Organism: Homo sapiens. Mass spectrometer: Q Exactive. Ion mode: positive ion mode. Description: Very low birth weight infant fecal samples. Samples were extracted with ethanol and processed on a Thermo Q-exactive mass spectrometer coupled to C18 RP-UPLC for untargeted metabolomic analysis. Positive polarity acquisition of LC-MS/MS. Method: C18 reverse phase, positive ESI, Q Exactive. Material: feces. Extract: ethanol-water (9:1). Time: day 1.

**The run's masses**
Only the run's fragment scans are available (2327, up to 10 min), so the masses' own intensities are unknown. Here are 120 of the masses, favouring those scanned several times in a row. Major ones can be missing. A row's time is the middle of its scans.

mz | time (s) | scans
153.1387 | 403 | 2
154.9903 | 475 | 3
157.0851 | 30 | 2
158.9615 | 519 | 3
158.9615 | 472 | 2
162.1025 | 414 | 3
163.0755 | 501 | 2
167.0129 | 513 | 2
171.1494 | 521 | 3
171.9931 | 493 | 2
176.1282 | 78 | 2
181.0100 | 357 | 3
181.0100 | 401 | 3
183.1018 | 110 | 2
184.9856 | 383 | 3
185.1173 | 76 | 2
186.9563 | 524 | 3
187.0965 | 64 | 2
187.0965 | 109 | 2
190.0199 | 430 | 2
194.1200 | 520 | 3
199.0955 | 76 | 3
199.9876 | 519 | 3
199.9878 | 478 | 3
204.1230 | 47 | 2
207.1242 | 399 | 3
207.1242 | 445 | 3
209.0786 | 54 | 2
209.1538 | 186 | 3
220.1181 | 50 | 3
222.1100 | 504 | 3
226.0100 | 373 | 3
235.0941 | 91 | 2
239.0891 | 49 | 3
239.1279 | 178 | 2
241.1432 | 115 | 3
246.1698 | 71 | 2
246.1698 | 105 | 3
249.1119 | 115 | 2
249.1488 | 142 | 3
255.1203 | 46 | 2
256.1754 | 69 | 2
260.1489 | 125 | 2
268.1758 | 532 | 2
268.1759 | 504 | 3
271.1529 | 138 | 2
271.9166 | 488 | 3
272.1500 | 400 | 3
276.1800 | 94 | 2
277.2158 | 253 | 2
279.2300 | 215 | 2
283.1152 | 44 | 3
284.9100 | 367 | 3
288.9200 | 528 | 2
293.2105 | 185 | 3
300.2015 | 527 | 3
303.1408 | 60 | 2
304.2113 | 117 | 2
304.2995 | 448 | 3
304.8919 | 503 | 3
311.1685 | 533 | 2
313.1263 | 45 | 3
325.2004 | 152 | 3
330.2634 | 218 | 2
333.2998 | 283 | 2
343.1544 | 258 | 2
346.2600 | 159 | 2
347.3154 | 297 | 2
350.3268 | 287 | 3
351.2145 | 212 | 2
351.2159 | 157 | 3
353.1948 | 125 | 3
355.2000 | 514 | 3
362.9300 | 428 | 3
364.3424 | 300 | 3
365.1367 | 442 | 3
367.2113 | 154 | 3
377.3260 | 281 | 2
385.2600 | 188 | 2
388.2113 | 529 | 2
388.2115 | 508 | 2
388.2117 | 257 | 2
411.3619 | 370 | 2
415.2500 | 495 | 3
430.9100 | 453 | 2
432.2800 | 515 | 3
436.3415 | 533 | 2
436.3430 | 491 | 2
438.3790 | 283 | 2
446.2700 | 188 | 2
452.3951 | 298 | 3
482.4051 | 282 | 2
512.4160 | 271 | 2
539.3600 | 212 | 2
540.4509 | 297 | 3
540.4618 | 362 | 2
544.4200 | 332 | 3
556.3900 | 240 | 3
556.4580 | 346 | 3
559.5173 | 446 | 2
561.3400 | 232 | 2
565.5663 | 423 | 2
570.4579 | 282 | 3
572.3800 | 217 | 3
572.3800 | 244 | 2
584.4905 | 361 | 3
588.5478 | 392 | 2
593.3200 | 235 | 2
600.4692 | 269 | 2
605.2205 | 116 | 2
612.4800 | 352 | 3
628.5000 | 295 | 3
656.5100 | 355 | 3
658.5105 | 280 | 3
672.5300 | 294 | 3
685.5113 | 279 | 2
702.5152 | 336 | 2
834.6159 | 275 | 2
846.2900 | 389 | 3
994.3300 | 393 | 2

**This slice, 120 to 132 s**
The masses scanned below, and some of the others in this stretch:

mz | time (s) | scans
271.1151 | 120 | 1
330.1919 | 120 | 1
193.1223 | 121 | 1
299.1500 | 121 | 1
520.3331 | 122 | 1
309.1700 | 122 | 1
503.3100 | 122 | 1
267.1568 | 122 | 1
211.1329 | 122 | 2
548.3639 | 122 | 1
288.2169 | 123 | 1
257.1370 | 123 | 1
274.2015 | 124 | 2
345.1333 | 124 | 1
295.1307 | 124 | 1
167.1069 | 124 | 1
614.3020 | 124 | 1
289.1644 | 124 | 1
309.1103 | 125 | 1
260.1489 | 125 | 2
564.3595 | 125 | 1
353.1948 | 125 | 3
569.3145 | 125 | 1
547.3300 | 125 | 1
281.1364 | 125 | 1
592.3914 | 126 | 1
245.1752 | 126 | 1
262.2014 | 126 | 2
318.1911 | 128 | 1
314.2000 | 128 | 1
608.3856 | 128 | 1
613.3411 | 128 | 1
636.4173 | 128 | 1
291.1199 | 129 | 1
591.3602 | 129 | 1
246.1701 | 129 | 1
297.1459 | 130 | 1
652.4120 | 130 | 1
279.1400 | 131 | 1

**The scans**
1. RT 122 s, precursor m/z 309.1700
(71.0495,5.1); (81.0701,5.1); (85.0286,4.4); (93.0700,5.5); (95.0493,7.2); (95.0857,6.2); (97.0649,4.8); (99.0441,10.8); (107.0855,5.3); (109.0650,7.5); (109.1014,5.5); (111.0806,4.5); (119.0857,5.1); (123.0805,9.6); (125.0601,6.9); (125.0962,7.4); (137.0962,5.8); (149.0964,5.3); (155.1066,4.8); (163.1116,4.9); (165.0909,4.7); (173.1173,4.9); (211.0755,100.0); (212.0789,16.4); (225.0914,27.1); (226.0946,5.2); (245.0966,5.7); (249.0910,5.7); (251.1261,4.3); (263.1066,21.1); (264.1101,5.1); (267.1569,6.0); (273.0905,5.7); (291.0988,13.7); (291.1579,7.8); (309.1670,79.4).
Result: Candidate ion formulas, none certain: C17H25O5+, score 0.83. If right, neutral C17H24O5, [M+H]+. Assuming C17H25O5+: fragments: 291.1579 C17H23O4+, 225.0914 C15H13O2+, 211.0755 C14H11O2+, 173.1173 C9H17O3+, 165.0909 C10H13O2+, 163.1116 C11H15O+, 155.1066 C9H15O2+, 149.0964 C10H13O+, 137.0962 C9H13O+, 125.0962 C8H13O+, 125.0601 C7H9O2+, 123.0805 C8H11O+, 119.0857 C9H11+, 111.0806 C7H11O+, 109.1014 C8H13+, 109.0650 C7H9O+, 107.0855 C8H11+, 99.0441 C5H7O2+, 97.0649 C6H9O+, 95.0857 C7H11+, 95.0493 C6H7O+, 93.0700 C7H9+, 85.0286 C4H5O2+, 81.0701 C6H9+, 71.0495 C4H7O+. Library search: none.

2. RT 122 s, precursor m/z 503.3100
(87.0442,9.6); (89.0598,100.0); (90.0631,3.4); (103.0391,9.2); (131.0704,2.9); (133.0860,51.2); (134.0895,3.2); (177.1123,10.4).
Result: By mass alone: 103.0391 C4H7O3+, 89.0598 C4H9O2+, 87.0442 C4H7O2+. Possible markers: 89.0598 (polyethylene glycol unit). Candidate ion formulas, none certain: C28H43N2O6+, score 0.20; C21H48N2O9P+, score 0.08. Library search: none.

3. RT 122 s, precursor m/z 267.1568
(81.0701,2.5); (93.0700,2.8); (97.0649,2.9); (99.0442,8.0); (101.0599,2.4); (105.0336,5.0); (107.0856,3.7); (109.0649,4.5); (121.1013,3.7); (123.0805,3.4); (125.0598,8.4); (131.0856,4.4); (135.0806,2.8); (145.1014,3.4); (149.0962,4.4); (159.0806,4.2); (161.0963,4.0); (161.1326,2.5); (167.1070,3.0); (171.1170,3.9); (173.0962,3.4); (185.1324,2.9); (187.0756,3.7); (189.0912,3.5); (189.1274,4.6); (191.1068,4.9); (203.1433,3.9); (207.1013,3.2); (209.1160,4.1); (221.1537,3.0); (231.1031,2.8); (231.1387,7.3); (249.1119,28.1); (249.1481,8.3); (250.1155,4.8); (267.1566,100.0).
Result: Ion formula probably C13H24NaO4+. This scan alone may not settle the call.

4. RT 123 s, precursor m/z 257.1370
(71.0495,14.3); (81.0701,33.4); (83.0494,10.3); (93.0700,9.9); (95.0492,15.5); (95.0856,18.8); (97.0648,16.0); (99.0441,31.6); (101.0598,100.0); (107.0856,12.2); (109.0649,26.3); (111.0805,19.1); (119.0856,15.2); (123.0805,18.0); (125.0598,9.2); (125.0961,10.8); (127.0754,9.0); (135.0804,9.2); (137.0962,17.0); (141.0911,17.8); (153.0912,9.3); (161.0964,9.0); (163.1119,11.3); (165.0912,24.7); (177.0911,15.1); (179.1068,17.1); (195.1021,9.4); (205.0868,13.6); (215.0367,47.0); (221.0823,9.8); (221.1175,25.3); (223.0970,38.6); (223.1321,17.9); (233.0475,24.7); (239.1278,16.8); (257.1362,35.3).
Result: Ion formula probably C13H21O5+. This scan alone may not settle the call.
Peak assignments:
257.1362 precursor
239.1278 C13H19O4+ (H2O lost)
223.0970 C12H15O4+
221.1175 C13H17O3+ (2 H2O lost)
205.0868 C12H13O3+
195.1021 C11H15O3+ (C2H6O2 lost)
179.1068 C11H15O2+ (C2H6O3 lost)
177.0911 C11H13O2+
165.0912 C10H13O2+ (C3H8O3 lost)
163.1119 C11H15O+ (C2H6O4 lost)
161.0964 C11H13O+
153.0912 C9H13O2+ (C4H8O3 lost)
141.0911 C8H13O2+ (C5H8O3 lost)
137.0962 C9H13O+ (C4H8O4 lost)
135.0804 C9H11O+ (C4H10O4 lost)
127.0754 C7H11O2+ (C6H10O3 lost)
125.0961 C8H13O+ (C5H8O4 lost)
125.0598 C7H9O2+ (C6H12O3 lost)
123.0805 C8H11O+ (C5H10O4 lost)
119.0856 C9H11+ (C4H10O5 lost)
111.0805 C7H11O+ (C6H10O4 lost)
109.0649 C7H9O+ (C6H12O4 lost)
107.0856 C8H11+ (C5H10O5 lost)
101.0598 C5H9O2+ (C8H12O3 lost)
99.0441 C5H7O2+ (C8H14O3 lost)
97.0648 C6H9O+ (C7H12O4 lost)
95.0856 C7H11+ (C6H10O5 lost)
95.0492 C6H7O+ (C7H14O4 lost)
93.0700 C7H9+ (C6H12O5 lost)
83.0494 C5H7O+ (C8H14O4 lost)
81.0701 C6H9+ (C7H12O5 lost)
71.0495 C4H7O+ (C9H14O4 lost)

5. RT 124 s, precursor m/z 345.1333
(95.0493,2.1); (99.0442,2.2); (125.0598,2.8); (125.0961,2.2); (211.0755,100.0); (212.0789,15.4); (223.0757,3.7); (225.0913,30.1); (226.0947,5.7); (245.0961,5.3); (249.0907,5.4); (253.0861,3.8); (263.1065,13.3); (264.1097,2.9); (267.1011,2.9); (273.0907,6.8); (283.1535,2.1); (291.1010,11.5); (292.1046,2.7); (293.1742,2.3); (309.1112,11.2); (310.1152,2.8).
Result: Ion C19H21O6+, likely [M+H]+ of C19H20O6; structure open.
Peak assignments:
309.1112 C19H17O4+ (2 H2O lost)
291.1010 C19H15O3+ (3 H2O lost)
273.0907 C19H13O2+
263.1065 C18H15O2+
249.0907 C17H13O2+
245.0961 C18H13O+
225.0913 C15H13O2+ (C4H8O4 lost)
211.0755 C14H11O2+ (C5H10O4 lost)
Ranked candidates for C19H20O6 [M+H]+:
carpinontriol B, O=C1CCc2ccc(O)c(c2)-c2cc(ccc2O)CC(O)C(O)C1O 0.13
Carpinontriol A, O=C1CC(O)C(O)Cc2ccc(O)c(c2)-c2cc(ccc2O)CC1O 0.11
O=C1CC(O)Cc2ccc(O)c(c2)-c2cc(ccc2O)CC(O)C1O 0.04
none of these 0.72

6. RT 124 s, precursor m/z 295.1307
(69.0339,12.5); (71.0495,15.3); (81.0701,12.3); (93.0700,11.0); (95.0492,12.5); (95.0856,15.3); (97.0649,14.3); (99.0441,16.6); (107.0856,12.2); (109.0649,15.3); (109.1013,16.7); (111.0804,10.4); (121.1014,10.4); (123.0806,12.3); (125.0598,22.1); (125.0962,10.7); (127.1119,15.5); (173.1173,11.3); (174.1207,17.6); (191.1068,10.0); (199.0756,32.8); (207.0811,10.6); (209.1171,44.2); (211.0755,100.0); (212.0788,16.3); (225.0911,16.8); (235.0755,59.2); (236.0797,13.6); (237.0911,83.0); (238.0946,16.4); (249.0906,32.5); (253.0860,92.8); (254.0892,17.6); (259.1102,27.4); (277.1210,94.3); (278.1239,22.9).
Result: Ion C19H19O3+, likely [M+H]+ of C19H18O3; structure open.
Peak assignments:
277.1210 C19H17O2+ (H2O lost)
253.0860 C16H13O3+ (C3H6 lost)
249.0906 C17H13O2+ (C2H6O lost)
237.0911 C16H13O2+ (C3H6O lost)
235.0755 C16H11O2+ (C3H8O lost)
225.0911 C15H13O2+ (C4H6O lost)
211.0755 C14H11O2+ (C5H8O lost)
207.0811 C15H11O+ (C4H8O2 lost)
199.0756 C13H11O2+ (C6H8O lost)
191.1068 C12H15O2+ (C7H4O lost)
125.0962 C8H13O+ (C11H6O2 lost)
125.0598 C7H9O2+ (C12H10O lost)
123.0806 C8H11O+ (C11H8O2 lost)
111.0804 C7H11O+ (C12H8O2 lost)
109.1013 C8H13+ (C11H6O3 lost)
109.0649 C7H9O+ (C12H10O2 lost)
107.0856 C8H11+ (C11H8O3 lost)
99.0441 C5H7O2+ (C14H12O lost)
97.0649 C6H9O+ (C13H10O2 lost)
95.0856 C7H11+
95.0492 C6H7O+
93.0700 C7H9+
81.0701 C6H9+
71.0495 C4H7O+
69.0339 C4H5O+
Ranked candidates for C19H18O3 [M+H]+:
O=C1C=CCCc2ccc(O)c(c2)-c2cc(ccc2O)CC1 0.07
O=C1C=CCCCc2ccc(O)c(c2)-c2cc(ccc2O)C1 0.07
O=C1C=CCc2ccc(O)c(c2)-c2cc(ccc2O)CCC1 0.04
none of these 0.82

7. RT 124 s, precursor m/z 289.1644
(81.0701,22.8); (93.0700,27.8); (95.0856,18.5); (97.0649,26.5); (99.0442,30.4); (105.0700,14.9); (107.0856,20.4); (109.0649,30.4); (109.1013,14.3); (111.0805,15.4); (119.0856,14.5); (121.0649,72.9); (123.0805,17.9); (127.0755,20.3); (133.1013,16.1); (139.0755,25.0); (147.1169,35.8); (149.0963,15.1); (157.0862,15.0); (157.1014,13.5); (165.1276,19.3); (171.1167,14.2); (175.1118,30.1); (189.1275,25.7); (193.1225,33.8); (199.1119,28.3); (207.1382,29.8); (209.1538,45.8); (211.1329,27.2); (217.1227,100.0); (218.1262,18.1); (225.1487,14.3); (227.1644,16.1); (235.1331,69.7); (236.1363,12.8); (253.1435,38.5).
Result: Ion C14H25O6+, likely [M+H]+ of C14H24O6; structure open.
Peak assignments:
253.1435 C14H21O4+ (2 H2O lost)
235.1331 C14H19O3+ (3 H2O lost)
227.1644 C13H23O3+ (CH2O3 lost)
225.1487 C13H21O3+ (CH2O2 + H2O lost)
217.1227 C14H17O2+
211.1329 C12H19O3+ (C2H6O3 lost)
209.1538 C13H21O2+ (CH4O4 lost)
207.1382 C13H19O2+
199.1119 C14H15O+
193.1225 C12H17O2+
189.1275 C13H17O+
175.1118 C12H15O+
171.1167 C13H15+
165.1276 C11H17O+ (C3H8O5 lost)
157.1014 C12H13+
157.0862 C8H13O3+ (C6H12O3 lost)
149.0963 C10H13O+
147.1169 C11H15+
139.0755 C8H11O2+ (C6H14O4 lost)
133.1013 C10H13+
127.0755 C7H11O2+ (C7H14O4 lost)
123.0805 C8H11O+ (C6H14O5 lost)
121.0649 C8H9O+
119.0856 C9H11+
111.0805 C7H11O+ (C7H14O5 lost)
109.1013 C8H13+ (C6H12O6 lost)
109.0649 C7H9O+ (C7H16O5 lost)
107.0856 C8H11+ (C6H14O6 lost)
105.0700 C8H9+
99.0442 C5H7O2+ (C9H18O4 lost)
97.0649 C6H9O+ (C8H16O5 lost)
95.0856 C7H11+ (C7H14O6 lost)
93.0700 C7H9+ (C7H16O6 lost)
81.0701 C6H9+
Ranked candidates for C14H24O6 [M+H]+:
3,10-dihydroxy-4,9-dimethyldodec-6-enedioic acid, CC(CC=CCC(C)C(O)CC(=O)O)C(O)CC(=O)O 0.30
none of these 0.70

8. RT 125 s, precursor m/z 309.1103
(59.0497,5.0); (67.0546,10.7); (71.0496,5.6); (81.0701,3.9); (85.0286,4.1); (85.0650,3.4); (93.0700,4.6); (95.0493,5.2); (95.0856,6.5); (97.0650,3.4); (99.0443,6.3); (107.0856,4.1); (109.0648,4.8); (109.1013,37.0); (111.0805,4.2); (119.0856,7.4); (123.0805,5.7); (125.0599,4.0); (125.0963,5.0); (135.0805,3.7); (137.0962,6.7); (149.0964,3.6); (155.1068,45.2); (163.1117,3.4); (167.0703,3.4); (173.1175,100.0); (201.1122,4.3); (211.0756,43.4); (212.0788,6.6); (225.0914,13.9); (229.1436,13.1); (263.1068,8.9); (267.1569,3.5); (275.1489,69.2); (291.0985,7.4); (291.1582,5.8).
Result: Ion formula probably C11H21N2O6S+. This spectrum alone may not be enough to confirm it.
Peak assignments:
263.1068 C10H19N2O4S+ (CH2O2 lost)
225.0914 C7H17N2O4S+ (C4H4O2 lost)
211.0756 C6H15N2O4S+ (C5H6O2 lost)
201.1122 C10H17O4+ (CH4N2O2S lost)
173.1175 C9H17O3+ (C2H4N2O3S lost)
155.1068 C9H15O2+ (C2H6N2O4S lost)
137.0962 C9H13O+ (C2H8N2O5S lost)
125.0963 C8H13O+ (C3H8N2O5S lost)
125.0599 C7H9O2+ (C4H12N2O4S lost)
123.0805 C8H11O+ (C3H10N2O5S lost)
119.0856 C9H11+
111.0805 C7H11O+ (C4H10N2O5S lost)
109.1013 C8H13+
109.0648 C7H9O+
107.0856 C8H11+
99.0443 C5H7O2+
95.0856 C7H11+
95.0493 C6H7O+
93.0700 C7H9+
85.0286 C4H5O2+
71.0496 C4H7O+
67.0546 C5H7+
59.0497 C3H7O+

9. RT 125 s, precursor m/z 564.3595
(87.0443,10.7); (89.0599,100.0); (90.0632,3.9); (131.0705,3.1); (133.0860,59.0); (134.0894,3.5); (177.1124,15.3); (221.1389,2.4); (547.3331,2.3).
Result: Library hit: dodecaethylene glycol; C24H50O13; [M+NH4]+; OCCOCCOCCOCCOCCOCCOCCOCCOCCOCCOCCOCCO. (Organic oxygen compounds / Organooxygen compounds).
Peak assignments:
547.3331 C24H51O13+ (NH3 lost)
221.1389 C10H21O5+ (piece *CCOCCOCCOCCOCCO)
177.1124 C8H17O4+ (piece *CCOCCOCCOCCO)
133.0860 C6H13O3+ (piece *CCOCCOCCO)
131.0705 C6H11O3+
89.0599 C4H9O2+ (piece *CCOCCO)
87.0443 C4H7O2+

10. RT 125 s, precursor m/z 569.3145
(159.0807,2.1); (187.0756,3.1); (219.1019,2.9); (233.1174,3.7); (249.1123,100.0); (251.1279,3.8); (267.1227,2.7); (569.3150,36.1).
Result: Elutes with scan 9, and together they fit one molecule, C24H50O13, as [M+NH4]+ there and [M+Na]+ here. [M+Na]+ of C24H50O13, probably dodecaethylene glycol, OCCOCCOCCOCCOCCOCCOCCOCCOCCOCCOCCOCCO. Likely class: Organooxygen compounds. This ion alone may not settle the call.
Peak assignments:
569.3150 precursor
249.1123 C14H17O4+

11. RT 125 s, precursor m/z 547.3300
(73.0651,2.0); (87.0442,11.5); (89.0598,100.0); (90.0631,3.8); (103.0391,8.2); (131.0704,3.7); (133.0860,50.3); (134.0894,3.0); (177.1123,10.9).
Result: [M+H]+ of C24H50O13, probably dodecaethylene glycol, OCCOCCOCCOCCOCCOCCOCCOCCOCCOCCOCCOCCO. Likely class: Organooxygen compounds.
Peak assignments:
177.1123 C8H17O4+ (piece *CCOCCOCCOCCO)
133.0860 C6H13O3+ (piece *CCOCCOCCO)
103.0391 C4H7O3+
89.0598 C4H9O2+ (piece *CCOCCO)
87.0442 C4H7O2+
Ranked candidates for C24H50O13 [M+H]+:
dodecaethylene glycol, OCCOCCOCCOCCOCCOCCOCCOCCOCCOCCOCCOCCO 0.84
none of these 0.16

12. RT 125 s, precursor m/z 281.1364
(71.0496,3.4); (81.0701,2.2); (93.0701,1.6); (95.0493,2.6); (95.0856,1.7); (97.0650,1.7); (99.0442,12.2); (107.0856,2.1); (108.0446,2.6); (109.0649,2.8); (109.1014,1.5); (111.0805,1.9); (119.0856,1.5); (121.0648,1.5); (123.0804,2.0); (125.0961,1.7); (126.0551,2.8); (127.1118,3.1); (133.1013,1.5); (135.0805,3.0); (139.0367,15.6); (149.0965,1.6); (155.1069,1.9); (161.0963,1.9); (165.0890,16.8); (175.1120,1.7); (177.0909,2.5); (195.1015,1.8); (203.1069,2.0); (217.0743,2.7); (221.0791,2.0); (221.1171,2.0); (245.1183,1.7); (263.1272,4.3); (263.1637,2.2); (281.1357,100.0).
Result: Ion C13H22NaO5+, likely [M+Na]+ of C13H22O5; structure open.
Peak assignments:
281.1357 precursor
221.1171 C13H17O3+
221.0791 C10H14NaO4+ (C3H8O lost)
203.1069 C13H15O2+
195.1015 C11H15O3+
177.0909 C11H13O2+
175.1120 C12H15O+
165.0890 C8H14NaO2+ (C5H8O3 lost)
161.0963 C11H13O+
155.1069 C9H15O2+ (C4H7NaO3 lost)
149.0965 C10H13O+
139.0367 C5H8NaO3+ (C8H14O2 lost)
135.0805 C9H11O+
133.1013 C10H13+
127.1118 C8H15O+ (C5H7NaO4 lost)
125.0961 C8H13O+ (C5H9NaO4 lost)
123.0804 C8H11O+ (C5H11NaO4 lost)
121.0648 C8H9O+
119.0856 C9H11+
111.0805 C7H11O+ (C6H11NaO4 lost)
109.1014 C8H13+ (C5H9NaO5 lost)
109.0649 C7H9O+ (C6H13NaO4 lost)
107.0856 C8H11+ (C5H11NaO5 lost)
99.0442 C5H7O2+ (C8H15NaO3 lost)
97.0650 C6H9O+ (C7H13NaO4 lost)
95.0856 C7H11+ (C6H11NaO5 lost)
95.0493 C6H7O+ (C7H15NaO4 lost)
93.0701 C7H9+ (C6H13NaO5 lost)
81.0701 C6H9+
71.0496 C4H7O+

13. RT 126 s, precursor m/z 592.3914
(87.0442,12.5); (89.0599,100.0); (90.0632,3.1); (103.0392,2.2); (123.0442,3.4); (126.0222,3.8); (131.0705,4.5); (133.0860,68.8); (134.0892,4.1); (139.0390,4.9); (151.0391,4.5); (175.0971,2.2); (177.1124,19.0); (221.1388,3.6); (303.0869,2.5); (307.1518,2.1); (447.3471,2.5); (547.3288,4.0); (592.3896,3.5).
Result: Ion C26H58NO13+, likely [M+NH4]+ of C26H54O13; structure open. Likely class: Organooxygen compounds.
Peak assignments:
592.3896 precursor
177.1124 C8H17O4+
151.0391 C8H7O3+
139.0390 C7H7O3+
133.0860 C6H13O3+
131.0705 C6H11O3+
89.0599 C4H9O2+
87.0442 C4H7O2+
Ranked candidates for C26H54O13 [M+NH4]+:
CCOCCOCCOCCOCCOCCOCCOCCOCCOCCOCCOCCOCCO 0.43
OCCOCCOCCOCCOCCOCCCCOCCOCCOCCOCCOCCOCCO 0.05
none of these 0.52

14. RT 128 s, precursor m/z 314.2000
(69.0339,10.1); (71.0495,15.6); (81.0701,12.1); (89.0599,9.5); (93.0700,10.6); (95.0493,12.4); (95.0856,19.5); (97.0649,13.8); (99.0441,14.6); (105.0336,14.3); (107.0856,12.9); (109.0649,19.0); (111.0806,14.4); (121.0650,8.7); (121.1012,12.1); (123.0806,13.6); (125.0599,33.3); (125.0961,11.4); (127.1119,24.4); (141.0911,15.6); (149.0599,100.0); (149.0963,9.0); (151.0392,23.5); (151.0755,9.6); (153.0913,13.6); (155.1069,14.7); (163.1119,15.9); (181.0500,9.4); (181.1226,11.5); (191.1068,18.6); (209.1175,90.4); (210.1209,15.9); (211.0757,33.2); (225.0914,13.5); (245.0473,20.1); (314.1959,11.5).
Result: By mass alone: 149.0963 C10H13O+, 121.0650 C8H9O+, 111.0806 C7H11O+, 109.0649 C7H9O+, 107.0856 C8H11+, 95.0856 C7H11+, 95.0493 C6H7O+, 93.0700 C7H9+, 89.0599 C4H9O2+, 81.0701 C6H9+, 71.0495 C4H7O+, 69.0339 C4H5O+. No formula scored well. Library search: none.

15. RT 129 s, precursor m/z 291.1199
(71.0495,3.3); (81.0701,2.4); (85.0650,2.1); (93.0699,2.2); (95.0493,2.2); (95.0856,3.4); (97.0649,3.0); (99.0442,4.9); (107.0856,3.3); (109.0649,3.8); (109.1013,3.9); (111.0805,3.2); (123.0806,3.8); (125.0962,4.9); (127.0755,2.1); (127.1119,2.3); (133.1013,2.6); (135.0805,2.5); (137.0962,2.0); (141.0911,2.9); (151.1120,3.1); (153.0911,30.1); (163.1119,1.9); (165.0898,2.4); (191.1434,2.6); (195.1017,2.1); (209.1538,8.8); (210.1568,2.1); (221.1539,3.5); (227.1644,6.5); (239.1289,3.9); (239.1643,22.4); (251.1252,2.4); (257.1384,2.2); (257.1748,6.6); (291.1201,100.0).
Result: Ion C14H20NaO5+, likely [M+Na]+ of C14H20O5; structure open.
Peak assignments:
291.1201 precursor
239.1289 C13H19O4+ (CHNaO lost)
195.1017 C11H15O3+ (C3H5NaO2 lost)
163.1119 C11H15O+ (C3H5NaO4 lost)
153.0911 C9H13O2+ (C5H7NaO3 lost)
151.1120 C10H15O+ (C4H5NaO4 lost)
141.0911 C8H13O2+ (C6H7NaO3 lost)
137.0962 C9H13O+ (C5H7NaO4 lost)
135.0805 C9H11O+ (C5H9NaO4 lost)
133.1013 C10H13+ (C4H7NaO5 lost)
127.1119 C8H15O+ (C6H5NaO4 lost)
127.0755 C7H11O2+ (C7H9NaO3 lost)
125.0962 C8H13O+ (C6H7NaO4 lost)
123.0806 C8H11O+ (C6H9NaO4 lost)
111.0805 C7H11O+ (C7H9NaO4 lost)
109.1013 C8H13+ (C6H7NaO5 lost)
109.0649 C7H9O+ (C7H11NaO4 lost)
107.0856 C8H11+ (C6H9NaO5 lost)
99.0442 C5H7O2+ (C9H13NaO3 lost)
97.0649 C6H9O+ (C8H11NaO4 lost)
95.0856 C7H11+ (C7H9NaO5 lost)
95.0493 C6H7O+ (C8H13NaO4 lost)
93.0699 C7H9+ (C7H11NaO5 lost)
85.0650 C5H9O+
81.0701 C6H9+
71.0495 C4H7O+

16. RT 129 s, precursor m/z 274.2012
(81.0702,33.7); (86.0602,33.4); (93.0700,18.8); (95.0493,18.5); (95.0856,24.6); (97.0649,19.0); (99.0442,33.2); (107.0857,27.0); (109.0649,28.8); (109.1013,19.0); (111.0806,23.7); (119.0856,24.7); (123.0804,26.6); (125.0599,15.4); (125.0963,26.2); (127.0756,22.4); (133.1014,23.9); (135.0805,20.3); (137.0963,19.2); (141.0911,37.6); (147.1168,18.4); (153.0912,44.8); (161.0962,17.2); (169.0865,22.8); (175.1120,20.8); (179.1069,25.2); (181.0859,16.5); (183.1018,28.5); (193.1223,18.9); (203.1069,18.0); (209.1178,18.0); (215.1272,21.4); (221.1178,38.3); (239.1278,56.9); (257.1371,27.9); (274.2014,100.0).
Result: Ion formula probably C14H28NO4+.
Peak assignments:
274.2014 precursor
215.1272 C11H19O4+ (C3H9N lost)
193.1223 C12H17O2+
179.1069 C11H15O2+
175.1120 C12H15O+
161.0962 C11H13O+
147.1168 C11H15+
141.0911 C8H13O2+ (C6H15NO2 lost)
137.0963 C9H13O+
135.0805 C9H11O+
133.1014 C10H13+
127.0756 C7H11O2+ (C7H17NO2 lost)
125.0963 C8H13O+ (C6H15NO3 lost)
125.0599 C7H9O2+
123.0804 C8H11O+
119.0856 C9H11+
111.0806 C7H11O+ (C7H17NO3 lost)
109.1013 C8H13+ (C6H15NO4 lost)
109.0649 C7H9O+
107.0857 C8H11+
99.0442 C5H7O2+ (C9H21NO2 lost)
97.0649 C6H9O+ (C8H19NO3 lost)
95.0856 C7H11+ (C7H17NO4 lost)
95.0493 C6H7O+
93.0700 C7H9+
81.0702 C6H9+ (C8H19NO4 lost)

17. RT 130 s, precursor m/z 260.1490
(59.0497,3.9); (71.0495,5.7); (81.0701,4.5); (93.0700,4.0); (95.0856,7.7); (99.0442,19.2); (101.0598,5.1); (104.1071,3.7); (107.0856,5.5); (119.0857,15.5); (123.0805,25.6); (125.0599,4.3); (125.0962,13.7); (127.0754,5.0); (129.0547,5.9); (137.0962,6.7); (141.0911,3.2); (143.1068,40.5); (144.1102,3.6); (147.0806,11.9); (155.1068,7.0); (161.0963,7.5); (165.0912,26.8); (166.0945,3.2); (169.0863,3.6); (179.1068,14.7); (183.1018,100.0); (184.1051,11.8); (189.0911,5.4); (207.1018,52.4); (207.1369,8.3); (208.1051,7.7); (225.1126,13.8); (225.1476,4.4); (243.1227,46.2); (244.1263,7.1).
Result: Ion C12H22NO5+, likely [M+NH4]+ of C12H18O5; structure open.
Peak assignments:
243.1227 C12H19O5+ (NH3 lost)
225.1126 C12H17O4+ (H2O + NH3 lost)
207.1018 C12H15O3+ (2 H2O + NH3 lost)
189.0911 C12H13O2+
183.1018 C10H15O3+ (C2H7NO2 lost)
179.1068 C11H15O2+
165.0912 C10H13O2+
161.0963 C11H13O+
155.1068 C9H15O2+ (C3H7NO3 lost)
147.0806 C10H11O+
143.1068 C8H15O2+ (C4H7NO3 lost)
137.0962 C9H13O+ (C3H9NO4 lost)
129.0547 C6H9O3+ (C6H13NO2 lost)
127.0754 C7H11O2+ (C5H11NO3 lost)
125.0962 C8H13O+ (C4H9NO4 lost)
125.0599 C7H9O2+ (C5H13NO3 lost)
123.0805 C8H11O+ (C4H11NO4 lost)
119.0857 C9H11+
107.0856 C8H11+ (C4H11NO5 lost)
101.0598 C5H9O2+ (C7H13NO3 lost)
99.0442 C5H7O2+ (C7H15NO3 lost)
95.0856 C7H11+ (C5H11NO5 lost)
81.0701 C6H9+ (C6H13NO5 lost)
71.0495 C4H7O+ (C8H15NO4 lost)

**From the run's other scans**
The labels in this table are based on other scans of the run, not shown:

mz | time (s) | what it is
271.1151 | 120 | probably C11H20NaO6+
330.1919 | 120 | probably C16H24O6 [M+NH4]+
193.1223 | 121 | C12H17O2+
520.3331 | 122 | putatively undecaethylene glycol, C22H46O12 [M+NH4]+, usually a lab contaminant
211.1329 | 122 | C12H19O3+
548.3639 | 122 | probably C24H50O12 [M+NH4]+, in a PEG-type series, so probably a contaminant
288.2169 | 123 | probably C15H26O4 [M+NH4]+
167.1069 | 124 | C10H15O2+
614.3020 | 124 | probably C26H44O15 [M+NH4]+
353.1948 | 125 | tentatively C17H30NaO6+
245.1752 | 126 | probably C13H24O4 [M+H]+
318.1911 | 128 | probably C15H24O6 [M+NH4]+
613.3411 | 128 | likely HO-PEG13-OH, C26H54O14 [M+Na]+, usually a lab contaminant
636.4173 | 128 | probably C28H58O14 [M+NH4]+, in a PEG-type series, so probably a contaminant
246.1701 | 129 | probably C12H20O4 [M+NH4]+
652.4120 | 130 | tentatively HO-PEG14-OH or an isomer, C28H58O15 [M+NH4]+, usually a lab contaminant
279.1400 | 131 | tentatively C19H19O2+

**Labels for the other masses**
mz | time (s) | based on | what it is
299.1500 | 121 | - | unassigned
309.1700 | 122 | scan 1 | unassigned
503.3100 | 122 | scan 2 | unassigned
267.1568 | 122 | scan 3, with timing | probably [M+Na]+ of the molecule that gives 245.1752 (C13H24O4)
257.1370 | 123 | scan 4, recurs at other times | tentatively C13H21O5+ (perhaps background, or a peak's tail)
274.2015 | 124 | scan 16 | tentatively C14H28NO4+
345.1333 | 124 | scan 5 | probably C19H20O6 [M+H]+
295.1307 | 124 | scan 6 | probably C19H18O3 [M+H]+
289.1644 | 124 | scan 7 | probably C14H24O6 [M+H]+
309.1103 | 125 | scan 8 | tentatively C11H21N2O6S+
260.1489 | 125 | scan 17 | probably C12H18O5 [M+NH4]+
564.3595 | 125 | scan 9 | putatively dodecaethylene glycol, C24H50O13 [M+NH4]+, usually a lab contaminant
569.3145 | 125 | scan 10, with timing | probably [M+Na]+ of the molecule that gives 564.3595 (putatively dodecaethylene glycol), usually a lab contaminant
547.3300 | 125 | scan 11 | likely dodecaethylene glycol, C24H50O13 [M+H]+, usually a lab contaminant
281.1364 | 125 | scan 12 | probably C13H22O5 [M+Na]+
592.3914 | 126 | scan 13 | probably C26H54O13 [M+NH4]+, in a PEG-type series, so probably a contaminant
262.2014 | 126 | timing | probably [M+NH4]+ of the molecule that gives 245.1752 (C13H24O4)
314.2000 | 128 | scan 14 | unassigned
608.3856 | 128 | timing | probably [M+NH4]+ of the molecule that gives 613.3411 (likely HO-PEG13-OH), usually a lab contaminant
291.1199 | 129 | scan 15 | probably C14H20O5 [M+Na]+
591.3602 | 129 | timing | probably [M+H]+ of the molecule that gives 613.3411 (likely HO-PEG13-OH), usually a lab contaminant
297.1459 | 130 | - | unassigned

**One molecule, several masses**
- At 125 s, 2 masses probably come from one molecule, putatively dodecaethylene glycol (C24H50O13), usually a lab contaminant: 564.3595 [M+NH4]+ and 569.3145 [M+Na]+.
- At 126 s, 3 masses probably come from one molecule, C13H24O4: 245.1752 [M+H]+, 267.1568 [M+Na]+ and 262.2014 [M+NH4]+.
- At 128 s, 3 masses probably come from one molecule, likely HO-PEG13-OH (C26H54O14), usually a lab contaminant: 613.3411 [M+Na]+, 591.3602 [M+H]+ and 608.3856 [M+NH4]+.